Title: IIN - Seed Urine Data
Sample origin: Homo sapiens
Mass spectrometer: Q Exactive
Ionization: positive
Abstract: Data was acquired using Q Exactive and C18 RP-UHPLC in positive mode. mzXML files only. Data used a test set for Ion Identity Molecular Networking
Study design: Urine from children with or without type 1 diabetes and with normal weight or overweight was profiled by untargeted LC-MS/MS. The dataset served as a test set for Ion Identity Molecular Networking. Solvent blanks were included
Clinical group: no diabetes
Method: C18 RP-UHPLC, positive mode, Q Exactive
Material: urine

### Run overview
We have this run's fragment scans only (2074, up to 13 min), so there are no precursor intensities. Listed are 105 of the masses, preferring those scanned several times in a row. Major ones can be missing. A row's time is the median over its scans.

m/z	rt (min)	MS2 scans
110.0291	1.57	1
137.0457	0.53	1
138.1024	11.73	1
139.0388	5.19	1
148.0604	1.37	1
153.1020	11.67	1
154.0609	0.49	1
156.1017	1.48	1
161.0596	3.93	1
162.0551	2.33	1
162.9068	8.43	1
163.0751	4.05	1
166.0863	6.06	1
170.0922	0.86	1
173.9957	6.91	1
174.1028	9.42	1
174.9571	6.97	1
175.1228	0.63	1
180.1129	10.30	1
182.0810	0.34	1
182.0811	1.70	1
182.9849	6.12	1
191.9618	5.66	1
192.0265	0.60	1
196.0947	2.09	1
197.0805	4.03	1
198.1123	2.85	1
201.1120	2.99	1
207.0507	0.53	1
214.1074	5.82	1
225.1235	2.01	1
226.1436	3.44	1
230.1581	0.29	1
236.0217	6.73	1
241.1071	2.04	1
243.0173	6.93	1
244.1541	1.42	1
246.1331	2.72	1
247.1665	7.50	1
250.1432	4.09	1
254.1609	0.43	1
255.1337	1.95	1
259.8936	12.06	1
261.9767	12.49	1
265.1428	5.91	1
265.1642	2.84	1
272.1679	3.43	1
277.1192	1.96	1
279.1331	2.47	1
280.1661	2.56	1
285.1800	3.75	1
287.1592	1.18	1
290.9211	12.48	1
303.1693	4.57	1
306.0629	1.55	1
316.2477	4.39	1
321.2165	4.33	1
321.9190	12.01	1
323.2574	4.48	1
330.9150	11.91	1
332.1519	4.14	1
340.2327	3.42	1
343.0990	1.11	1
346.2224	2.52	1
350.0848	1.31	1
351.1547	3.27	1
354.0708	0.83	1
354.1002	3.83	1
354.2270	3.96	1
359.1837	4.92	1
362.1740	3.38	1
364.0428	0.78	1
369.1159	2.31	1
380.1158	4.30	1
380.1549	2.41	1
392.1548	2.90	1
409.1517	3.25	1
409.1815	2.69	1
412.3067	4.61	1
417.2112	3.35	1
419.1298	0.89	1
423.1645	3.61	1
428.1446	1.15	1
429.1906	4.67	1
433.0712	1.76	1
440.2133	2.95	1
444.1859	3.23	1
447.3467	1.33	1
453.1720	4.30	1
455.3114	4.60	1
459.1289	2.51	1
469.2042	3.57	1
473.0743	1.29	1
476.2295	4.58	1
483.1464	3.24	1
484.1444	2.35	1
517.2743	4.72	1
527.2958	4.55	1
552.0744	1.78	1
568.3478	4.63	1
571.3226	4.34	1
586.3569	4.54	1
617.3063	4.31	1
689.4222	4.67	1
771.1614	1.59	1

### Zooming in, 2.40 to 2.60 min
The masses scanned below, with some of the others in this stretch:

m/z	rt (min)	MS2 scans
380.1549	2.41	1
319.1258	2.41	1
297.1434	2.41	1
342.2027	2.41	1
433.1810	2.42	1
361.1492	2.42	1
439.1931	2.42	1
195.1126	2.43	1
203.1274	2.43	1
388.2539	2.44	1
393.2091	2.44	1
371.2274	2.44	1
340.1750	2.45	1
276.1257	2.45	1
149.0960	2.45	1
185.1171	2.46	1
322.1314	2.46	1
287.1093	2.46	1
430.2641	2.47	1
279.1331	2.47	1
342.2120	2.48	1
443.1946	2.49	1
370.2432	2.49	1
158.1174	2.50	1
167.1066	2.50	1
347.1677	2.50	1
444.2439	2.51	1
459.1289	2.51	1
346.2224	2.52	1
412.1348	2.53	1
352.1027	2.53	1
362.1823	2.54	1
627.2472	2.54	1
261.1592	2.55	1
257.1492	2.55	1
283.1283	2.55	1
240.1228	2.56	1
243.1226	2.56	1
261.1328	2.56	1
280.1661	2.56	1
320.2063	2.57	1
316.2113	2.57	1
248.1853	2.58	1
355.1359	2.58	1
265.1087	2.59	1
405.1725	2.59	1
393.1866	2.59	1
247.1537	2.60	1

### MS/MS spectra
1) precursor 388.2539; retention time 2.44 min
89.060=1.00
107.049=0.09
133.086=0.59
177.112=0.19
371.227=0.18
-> Likely Octaethylene glycol, OCCOCCOCCOCCOCCOCCOCCOCCO (C16H34O9, [M+NH4]+). Class: Organooxygen compounds.
Fragment ions:
89.060: C4H9O2+ from *CCOCCO
107.049: C7H7O+
133.086: C6H13O3+ from *CCOCCOCCO
177.112: C8H17O4+ from *CCOCCOCCOCCO
371.227: C16H35O9+ (NH3 lost)
Chance of each structure for C16H34O9 [M+NH4]+:
90% Octaethylene glycol, OCCOCCOCCOCCOCCOCCOCCOCCO
10% other

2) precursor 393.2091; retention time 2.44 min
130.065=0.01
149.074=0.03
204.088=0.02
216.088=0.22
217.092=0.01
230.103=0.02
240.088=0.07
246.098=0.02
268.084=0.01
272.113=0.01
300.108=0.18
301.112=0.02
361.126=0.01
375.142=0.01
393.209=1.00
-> Comes out with scan 1, and together they fit one molecule, C16H34O9, as [M+NH4]+ there and [M+Na]+ here. So this ion is probably C16H34NaO9+.

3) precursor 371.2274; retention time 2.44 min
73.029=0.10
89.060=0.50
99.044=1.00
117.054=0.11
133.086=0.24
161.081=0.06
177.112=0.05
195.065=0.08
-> Appears at about the same time as scan 1, and the two masses fit one molecule, C16H34O9, as [M+NH4]+ there and [M+H]+ here. That would make the ion C16H35O9+.
Fragment ions:
73.029: C3H5O2+
89.060: C4H9O2+
99.044: C5H7O2+
117.054: C5H9O3+
133.086: C6H13O3+
161.081: C7H13O4+
177.112: C8H17O4+
195.065: C10H11O4+

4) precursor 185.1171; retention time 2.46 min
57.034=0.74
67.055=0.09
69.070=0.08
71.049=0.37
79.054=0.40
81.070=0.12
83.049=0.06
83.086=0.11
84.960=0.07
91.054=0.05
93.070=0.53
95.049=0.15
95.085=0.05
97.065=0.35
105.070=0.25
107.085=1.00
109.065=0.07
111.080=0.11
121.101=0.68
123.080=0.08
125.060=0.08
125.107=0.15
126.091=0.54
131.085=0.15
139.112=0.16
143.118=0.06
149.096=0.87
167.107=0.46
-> Likely formula C10H16O3 ([M+H]+, ion C10H17O3+).
Fragment ions:
57.034: C3H5O+
67.055: C5H7+
69.070: C5H9+
71.049: C4H7O+
79.054: C6H7+
81.070: C6H9+
83.049: C5H7O+
83.086: C6H11+
91.054: C7H7+
93.070: C7H9+ (C3H8O3 lost)
95.049: C6H7O+ (C4H10O2 lost)
95.085: C7H11+ (C3H6O3 lost)
97.065: C6H9O+ (C4H8O2 lost)
105.070: C8H9+
107.085: C8H11+ (C2H6O3 lost)
109.065: C7H9O+ (C3H8O2 lost)
111.080: C7H11O+ (C3H6O2 lost)
121.101: C9H13+ (CH2O2 + H2O lost)
123.080: C8H11O+ (C2H6O2 lost)
125.060: C7H9O2+ (C3H8O lost)
131.085: C10H11+ (3 H2O lost)
139.112: C9H15O+ (CH2O2 lost)
149.096: C10H13O+ (2 H2O lost)
167.107: C10H15O2+ (H2O lost)

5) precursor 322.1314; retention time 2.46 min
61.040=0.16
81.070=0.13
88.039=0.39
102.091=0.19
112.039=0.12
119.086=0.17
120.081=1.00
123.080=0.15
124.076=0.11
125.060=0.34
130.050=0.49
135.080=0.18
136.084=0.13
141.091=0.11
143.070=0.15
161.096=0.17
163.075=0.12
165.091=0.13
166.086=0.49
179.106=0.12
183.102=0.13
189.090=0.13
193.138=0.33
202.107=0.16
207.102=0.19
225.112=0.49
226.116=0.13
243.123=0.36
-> Likely formula C13H23NO6S ([M+H]+, ion C13H24NO6S+). Class: Carboxylic acids and derivatives. A better scan would help confirm this.
Fragment ions:
81.070: C6H9+
88.039: C3H6NO2+
102.091: C5H12NO+
112.039: C5H6NO2+
119.086: C9H11+
120.081: C8H10N+
123.080: C8H11O+
124.076: C7H10NO+
125.060: C7H9O2+
130.050: C5H8NO3+
135.080: C9H11O+
141.091: C8H13O2+
143.070: C7H11O3+
161.096: C11H13O+
163.075: C10H11O2+
165.091: C10H13O2+
166.086: C9H12NO2+
179.106: C11H15O2+
183.102: C10H15O3+
189.090: C12H13O2+
202.107: C9H16NO4+
207.102: C12H15O3+
225.112: C12H17O4+
243.123: C12H19O5+ (CH5NOS lost)

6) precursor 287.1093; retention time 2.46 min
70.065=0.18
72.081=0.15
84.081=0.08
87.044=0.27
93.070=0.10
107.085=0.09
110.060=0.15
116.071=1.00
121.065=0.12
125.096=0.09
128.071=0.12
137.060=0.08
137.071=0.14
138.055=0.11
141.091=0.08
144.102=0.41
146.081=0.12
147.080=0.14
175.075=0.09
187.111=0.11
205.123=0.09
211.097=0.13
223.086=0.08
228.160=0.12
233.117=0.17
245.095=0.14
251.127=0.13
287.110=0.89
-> Fragments with one fitting formula: 125.096 C8H13O+, 107.085 C8H11+, 93.070 C7H9+, 87.044 C4H7O2+, 84.081 C5H10N+, 72.081 C4H10N+, 70.065 C4H8N+. Often a marker: 70.065 (proline immonium); isomers are possible. No formula scored well. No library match.

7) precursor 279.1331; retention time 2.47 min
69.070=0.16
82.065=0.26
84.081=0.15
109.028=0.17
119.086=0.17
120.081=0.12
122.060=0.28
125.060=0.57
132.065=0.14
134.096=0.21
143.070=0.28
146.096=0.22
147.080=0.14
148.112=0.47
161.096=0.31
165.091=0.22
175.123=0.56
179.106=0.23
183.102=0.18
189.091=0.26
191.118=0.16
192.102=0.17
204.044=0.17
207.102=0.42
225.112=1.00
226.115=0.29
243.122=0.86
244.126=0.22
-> Fragments with one fitting formula: 148.112 C10H14N+, 146.096 C10H12N+, 143.070 C7H11O3+, 134.096 C9H12N+, 132.065 C5H10NO3+, 125.060 C7H9O2+, 122.060 C7H8NO+, 120.081 C8H10N+, 119.086 C9H11+, 109.028 C6H5O2+, 84.081 C5H10N+, 82.065 C5H8N+, 69.070 C5H9+. Often a marker: 84.081 (lysine or pipecolate immonium); isomers are possible. No formula scored well. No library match.

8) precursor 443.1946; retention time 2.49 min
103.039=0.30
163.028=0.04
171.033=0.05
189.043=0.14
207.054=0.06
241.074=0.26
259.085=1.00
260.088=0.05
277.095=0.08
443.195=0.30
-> Fragments with one fitting formula: 103.039 C4H7O3+. Formula candidates: C19H31N4O6S+, score 0.14. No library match.

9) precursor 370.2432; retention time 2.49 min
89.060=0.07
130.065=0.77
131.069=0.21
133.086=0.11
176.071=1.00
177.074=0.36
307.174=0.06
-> Ion formula probably C16H36NO8+. This ion alone may not settle the call.
Fragment ions:
89.060: C4H9O2+
130.065: C9H8N+
133.086: C6H13O3+
176.071: C10H10NO2+
307.174: C14H27O7+

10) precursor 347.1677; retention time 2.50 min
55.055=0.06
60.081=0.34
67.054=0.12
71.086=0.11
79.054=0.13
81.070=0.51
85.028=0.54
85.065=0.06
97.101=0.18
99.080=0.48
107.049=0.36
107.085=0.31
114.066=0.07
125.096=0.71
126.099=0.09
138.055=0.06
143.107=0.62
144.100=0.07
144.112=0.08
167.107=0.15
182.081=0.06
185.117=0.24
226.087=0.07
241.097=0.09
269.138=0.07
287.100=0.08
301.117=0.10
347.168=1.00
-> Likely formula C14H28O8 ([M+Na]+, ion C14H28NaO8+). This ion alone may not settle the call.
Fragment ions:
55.055: C4H7+
67.054: C5H7+
71.086: C5H11+
79.054: C6H7+
81.070: C6H9+
85.028: C4H5O2+
85.065: C5H9O+
97.101: C7H13+
99.080: C6H11O+
107.049: C7H7O+
107.085: C8H11+
125.096: C8H13O+
143.107: C8H15O2+
167.107: C10H15O2+
185.117: C10H17O3+
269.138: C14H21O5+
347.168: C14H28NaO8+ (precursor)

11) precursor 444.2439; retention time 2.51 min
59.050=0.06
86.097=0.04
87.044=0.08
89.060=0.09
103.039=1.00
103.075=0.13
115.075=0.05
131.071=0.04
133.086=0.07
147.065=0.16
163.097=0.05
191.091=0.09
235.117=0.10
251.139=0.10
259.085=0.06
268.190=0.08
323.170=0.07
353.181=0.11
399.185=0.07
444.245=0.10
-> Ion formula probably C18H38NO11+.
Fragment ions:
59.050: C3H7O+
87.044: C4H7O2+
89.060: C4H9O2+
103.039: C4H7O3+
103.075: C5H11O2+
115.075: C6H11O2+
131.071: C6H11O3+
133.086: C6H13O3+
147.065: C6H11O4+
163.097: C7H15O4+
191.091: C8H15O5+
235.117: C10H19O6+
268.190: C15H26NO3+
323.170: C14H27O8+
353.181: C15H29O9+ (C3H9NO2 lost)
399.185: C16H31O11+ (C2H7N lost)
444.245: C18H38NO11+ (precursor)
Chance of each structure for C18H34O11 [M+NH4]+:
13% CCOC(=O)COCCOCCOCCOCCOCCOCCOCC(=O)O (in silico)
87% other

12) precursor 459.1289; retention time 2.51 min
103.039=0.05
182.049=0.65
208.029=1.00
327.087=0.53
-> Likely CSc1nc(NC(=O)NC(C(=O)O)C(C)O)c2ncn(C3OC(CO)C(O)C3O)c2n1 (C16H22N6O8S, [M+H]+). Class: Purine nucleosides.
Fragment ions:
103.039: C4H7O3+ from *C(C(=O)O)C(C)O
182.049: C6H8N5S+
208.029: C7H6N5OS+
327.087: C11H15N6O4S+ from *n1cnc2c(NC(=O)NC(C(=O)O)C(C)O)nc(SC)nc21
Chance of each structure for C16H22N6O8S [M+H]+:
74% CSc1nc(NC(=O)NC(C(=O)O)C(C)O)c2ncn(C3OC(CO)C(O)C3O)c2n1
26% other

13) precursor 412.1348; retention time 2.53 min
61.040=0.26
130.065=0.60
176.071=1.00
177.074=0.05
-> Formula candidates: C17H22N3O9+, score 0.88. Top candidate: [M+H]+ of C17H21N3O9. If C17H22N3O9+: assigned product ions: 176.071 C10H10NO2+, 130.065 C9H8N+. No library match.

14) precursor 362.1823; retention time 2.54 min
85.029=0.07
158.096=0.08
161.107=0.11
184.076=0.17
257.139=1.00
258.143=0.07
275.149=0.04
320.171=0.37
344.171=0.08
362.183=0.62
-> Mass differences fit C2H2O to 320.171. Formula candidates: C17H24N5O4+, score 0.67; C16H28NO8+, score 0.33. Top candidate: [M+H]+ of C17H23N5O4. If C17H24N5O4+: fragment formulas: 344.171 C17H22N5O3+, 320.171 C15H22N5O3+, 275.149 C14H19N4O2+, 257.139 C14H17N4O+, 184.076 C12H10NO+, 161.107 C10H13N2+, 158.096 C11H12N+, 85.029 C4H5O2+. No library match.

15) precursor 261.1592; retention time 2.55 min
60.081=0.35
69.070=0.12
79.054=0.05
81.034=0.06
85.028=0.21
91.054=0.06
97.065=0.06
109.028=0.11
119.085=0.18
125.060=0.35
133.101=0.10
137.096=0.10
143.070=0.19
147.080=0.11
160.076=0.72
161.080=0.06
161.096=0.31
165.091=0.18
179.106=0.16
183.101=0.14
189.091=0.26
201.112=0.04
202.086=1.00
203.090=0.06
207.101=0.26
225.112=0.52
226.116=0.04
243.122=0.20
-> Likely COC(=O)C(Cc1c[nH]c2ccccc12)[N+](C)(C)C (C15H21N2O2, [M]+).
Fragment ions:
60.081: C3H10N+ protonated trimethylamine
69.070: C5H9+
79.054: C6H7+
81.034: C5H5O+
85.028: C4H5O2+
91.054: C7H7+
97.065: C6H9O+
109.028: C6H5O2+
119.085: C9H11+
125.060: C7H9O2+
133.101: C10H13+
137.096: C9H13O+
147.080: C10H11O+
160.076: C10H10NO+
161.096: C11H13O+
165.091: C10H13O2+ (C5H8N2 lost)
179.106: C11H15O2+ (C4H6N2 lost)
189.091: C12H13O2+ (C3H8N2 lost)
202.086: C12H12NO2+ from *C(Cc1c[nH]c2ccccc12)C(=O)OC
Chance of each structure for C15H21N2O2 [M]+:
72% COC(=O)C(Cc1c[nH]c2ccccc12)[N+](C)(C)C
28% other

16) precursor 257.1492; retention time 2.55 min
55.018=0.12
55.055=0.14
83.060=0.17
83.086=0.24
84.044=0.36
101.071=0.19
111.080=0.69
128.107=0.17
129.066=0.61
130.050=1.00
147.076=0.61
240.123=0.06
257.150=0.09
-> Likely formula C12H20N2O4 ([M+H]+, ion C12H21N2O4+). Class: Carboxylic acids and derivatives.
Fragment ions:
55.018: C3H3O+
55.055: C4H7+
83.060: C4H7N2+
83.086: C6H11+
84.044: C4H6NO+
101.071: C4H9N2O+
111.080: C7H11O+
128.107: C7H14NO+
129.066: C5H9N2O2+
130.050: C5H8NO3+
147.076: C5H11N2O3+
240.123: C12H18NO4+ (NH3 lost)
257.150: C12H21N2O4+ (precursor)
Chance of each structure for C12H20N2O4 [M+H]+:
17% N(2)-[(2E)-3-methylhex-2-enoyl]-glutamine, CCCC(C)=CC(=O)NC(CCC(N)=O)C(=O)O
6% 5-amino-2-(hept-2-enoylamino)-5-oxopentanoic acid, CCCCC=CC(=O)NC(CCC(N)=O)C(=O)O (in silico)
77% other

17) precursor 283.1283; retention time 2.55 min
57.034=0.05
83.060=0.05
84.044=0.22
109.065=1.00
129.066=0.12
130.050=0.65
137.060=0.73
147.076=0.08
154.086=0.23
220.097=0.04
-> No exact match. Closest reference: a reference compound, CC=CC=CC(=O)NC(CCC(N)=O)C(=O)O ([M+H]+ 241.1183), shifted by +42.0106 (+C2H2O). That gives C13H18N2O5 ([M+H]+). The link is tentative.
Fragment ions:
57.034: C3H5O+
83.060: C4H7N2+
84.044: C4H6NO+
109.065: C7H9O+
129.066: C5H9N2O2+
130.050: C5H8NO3+
137.060: C8H9O2+
147.076: C5H11N2O3+
154.086: C8H12NO2+

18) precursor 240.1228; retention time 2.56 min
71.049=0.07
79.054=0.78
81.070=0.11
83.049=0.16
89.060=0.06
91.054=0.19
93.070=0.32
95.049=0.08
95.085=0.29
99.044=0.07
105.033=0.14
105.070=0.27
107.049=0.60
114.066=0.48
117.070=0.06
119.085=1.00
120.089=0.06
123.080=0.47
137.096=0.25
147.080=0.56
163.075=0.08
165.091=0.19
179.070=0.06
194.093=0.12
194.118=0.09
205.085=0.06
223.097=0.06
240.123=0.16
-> Elutes with scan 16, and the two masses fit one molecule, C12H20N2O4, as [M+H]+ there and [M+H-NH3]+ here. So this ion is probably C12H18NO4+.
Fragment ions:
71.049: C4H7O+
79.054: C6H7+
81.070: C6H9+
83.049: C5H7O+
89.060: C4H9O2+
91.054: C7H7+
93.070: C7H9+
95.049: C6H7O+
95.085: C7H11+
99.044: C5H7O2+
105.033: C7H5O+
105.070: C8H9+
107.049: C7H7O+
117.070: C9H9+
119.085: C9H11+
123.080: C8H11O+
137.096: C9H13O+
147.080: C10H11O+ (C2H7NO3 lost)
163.075: C10H11O2+ (C2H7NO2 lost)
165.091: C10H13O2+ (C2H5NO2 lost)
179.070: C10H11O3+ (C2H7NO lost)
194.093: C11H14O3+•
194.118: C11H16NO2+ (CH2O2 lost)
205.085: C12H13O3+ (H2O + NH3 lost)
223.097: C12H15O4+ (NH3 lost)
240.123: C12H18NO4+ (precursor)

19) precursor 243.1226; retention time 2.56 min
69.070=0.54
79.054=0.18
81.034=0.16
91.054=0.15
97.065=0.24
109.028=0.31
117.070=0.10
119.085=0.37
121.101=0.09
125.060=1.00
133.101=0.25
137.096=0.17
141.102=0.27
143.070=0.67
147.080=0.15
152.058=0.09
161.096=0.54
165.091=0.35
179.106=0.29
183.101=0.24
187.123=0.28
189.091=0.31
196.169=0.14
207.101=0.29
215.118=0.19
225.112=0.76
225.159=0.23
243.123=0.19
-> Composition C12H19O5+; not identified further.
Fragment ions:
69.070: C5H9+
79.054: C6H7+
81.034: C5H5O+
91.054: C7H7+
97.065: C6H9O+
109.028: C6H5O2+
117.070: C9H9+
119.085: C9H11+
121.101: C9H13+
125.060: C7H9O2+
133.101: C10H13+
137.096: C9H13O+
143.070: C7H11O3+
147.080: C10H11O+
161.096: C11H13O+
165.091: C10H13O2+ (C2H6O3 lost)
179.106: C11H15O2+ (CH2O2 + H2O lost)
183.101: C10H15O3+ (C2H4O2 lost)
189.091: C12H13O2+ (3 H2O lost)
207.101: C12H15O3+ (2 H2O lost)
225.112: C12H17O4+ (H2O lost)
243.123: C12H19O5+ (precursor)

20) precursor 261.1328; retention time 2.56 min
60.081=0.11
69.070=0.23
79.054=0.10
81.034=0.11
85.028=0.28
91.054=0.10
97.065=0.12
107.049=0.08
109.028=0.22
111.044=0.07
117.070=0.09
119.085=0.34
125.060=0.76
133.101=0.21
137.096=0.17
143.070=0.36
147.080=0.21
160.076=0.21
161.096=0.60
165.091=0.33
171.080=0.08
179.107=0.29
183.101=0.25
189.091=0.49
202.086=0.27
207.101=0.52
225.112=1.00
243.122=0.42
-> Likely formula C12H20O6 ([M+H]+, ion C12H21O6+).
Fragment ions:
69.070: C5H9+
79.054: C6H7+
81.034: C5H5O+
85.028: C4H5O2+
91.054: C7H7+
97.065: C6H9O+
107.049: C7H7O+
109.028: C6H5O2+
111.044: C6H7O2+
117.070: C9H9+
119.085: C9H11+
125.060: C7H9O2+
133.101: C10H13+
137.096: C9H13O+
143.070: C7H11O3+
147.080: C10H11O+
161.096: C11H13O+
165.091: C10H13O2+
171.080: C12H11O+
179.107: C11H15O2+
183.101: C10H15O3+ (C2H6O3 lost)
189.091: C12H13O2+
207.101: C12H15O3+ (3 H2O lost)
225.112: C12H17O4+ (2 H2O lost)
243.122: C12H19O5+ (H2O lost)

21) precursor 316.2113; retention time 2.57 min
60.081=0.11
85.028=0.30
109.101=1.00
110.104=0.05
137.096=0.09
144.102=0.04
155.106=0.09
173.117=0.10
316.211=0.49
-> A weak lead: CAR 9:1;O, C16H29NO5, [M+H]+.
Fragment ions:
60.081: C3H10N+
85.028: C4H5O2+
109.101: C8H13+
137.096: C9H13O+
144.102: C7H14NO2+
155.106: C9H15O2+
173.117: C9H17O3+
316.211: C16H30NO5+ (precursor)

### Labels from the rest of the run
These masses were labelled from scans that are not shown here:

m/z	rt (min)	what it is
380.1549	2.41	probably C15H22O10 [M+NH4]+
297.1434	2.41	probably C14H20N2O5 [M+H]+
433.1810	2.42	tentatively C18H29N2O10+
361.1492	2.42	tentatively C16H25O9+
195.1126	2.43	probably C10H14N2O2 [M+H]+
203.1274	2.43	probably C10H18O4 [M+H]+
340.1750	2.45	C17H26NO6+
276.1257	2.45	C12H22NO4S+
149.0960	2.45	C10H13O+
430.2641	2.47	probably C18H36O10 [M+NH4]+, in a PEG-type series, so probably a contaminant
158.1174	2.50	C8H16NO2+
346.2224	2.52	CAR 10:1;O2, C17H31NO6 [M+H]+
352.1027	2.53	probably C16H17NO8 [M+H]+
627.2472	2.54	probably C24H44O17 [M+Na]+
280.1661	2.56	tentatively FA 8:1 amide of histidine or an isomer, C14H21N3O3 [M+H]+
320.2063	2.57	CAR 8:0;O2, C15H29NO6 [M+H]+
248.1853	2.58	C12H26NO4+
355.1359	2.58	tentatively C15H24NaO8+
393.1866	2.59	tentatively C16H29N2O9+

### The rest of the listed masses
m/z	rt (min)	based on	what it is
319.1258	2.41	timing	probably [M+Na]+ of the molecule that gives 297.1434 (C14H20N2O5)
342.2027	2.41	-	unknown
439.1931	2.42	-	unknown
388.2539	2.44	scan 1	likely Octaethylene glycol, C16H34O9 [M+NH4]+, usually a lab contaminant
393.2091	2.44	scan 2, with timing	probably [M+Na]+ of the molecule that gives 388.2539 (likely Octaethylene glycol), usually a lab contaminant
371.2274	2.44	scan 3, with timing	probably [M+H]+ of the molecule that gives 388.2539 (likely Octaethylene glycol), usually a lab contaminant
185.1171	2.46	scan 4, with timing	probably [M+H-H2O]+ of the molecule that gives 203.1274 (C10H18O4)
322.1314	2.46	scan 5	probably C13H23NO6S [M+H]+
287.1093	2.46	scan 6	unknown
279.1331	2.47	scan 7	unknown
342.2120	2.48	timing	probably [M+NH4]+ of the molecule that gives 347.1677 (C14H28O8)
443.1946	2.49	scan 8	unknown
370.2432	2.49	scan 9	tentatively C16H36NO8+
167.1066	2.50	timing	probably [M+H-2H2O]+ of the molecule that gives 203.1274 (C10H18O4)
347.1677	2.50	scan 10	probably C14H28O8 [M+Na]+
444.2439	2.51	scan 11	tentatively C18H38NO11+
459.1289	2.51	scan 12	likely CSc1nc(NC(=O)NC(C(=O)O)C(C)O)c2ncn(C3OC(CO)C(O)C3O)c2n1, C16H22N6O8S [M+H]+
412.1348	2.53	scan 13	unknown
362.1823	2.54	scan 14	unknown
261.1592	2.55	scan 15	likely COC(=O)C(Cc1c[nH]c2ccccc12)[N+](C)(C)C, C15H21N2O2 [M]+
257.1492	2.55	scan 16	probably C12H20N2O4 [M+H]+
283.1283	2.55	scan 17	probably C13H18N2O5 [M+H]+
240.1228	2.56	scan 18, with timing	probably [M+H-NH3]+ of the molecule that gives 257.1492 (C12H20N2O4)
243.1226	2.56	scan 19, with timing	probably [M+H-H2O]+ of the molecule that gives 261.1328 (C12H20O6)
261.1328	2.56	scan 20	probably C12H20O6 [M+H]+
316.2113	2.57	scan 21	tentatively CAR 9:1;O, C16H29NO5 [M+H]+
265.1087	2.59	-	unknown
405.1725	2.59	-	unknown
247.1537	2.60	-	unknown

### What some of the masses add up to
- At 2.41 min, 2 masses probably come from one molecule, C14H20N2O5: 297.1434 [M+H]+ and 319.1258 [M+Na]+.
- At 2.43 min, 3 masses probably come from one molecule, C10H18O4: 203.1274 [M+H]+, 185.1171 [M+H-H2O]+ and 167.1066 [M+H-2H2O]+.
- At 2.44 min, 3 masses probably come from one molecule, likely Octaethylene glycol (C16H34O9), usually a lab contaminant: 388.2539 [M+NH4]+, 371.2274 [M+H]+ and 393.2091 [M+Na]+.
- At 2.50 min, 2 masses probably come from one molecule, C14H28O8: 347.1677 [M+Na]+ and 342.2120 [M+NH4]+.
- At 2.55 min, 2 masses probably come from one molecule, C12H20N2O4: 257.1492 [M+H]+ and 240.1228 [M+H-NH3]+.
- At 2.56 min, 2 masses probably come from one molecule, C12H20O6: 261.1328 [M+H]+ and 243.1226 [M+H-H2O]+.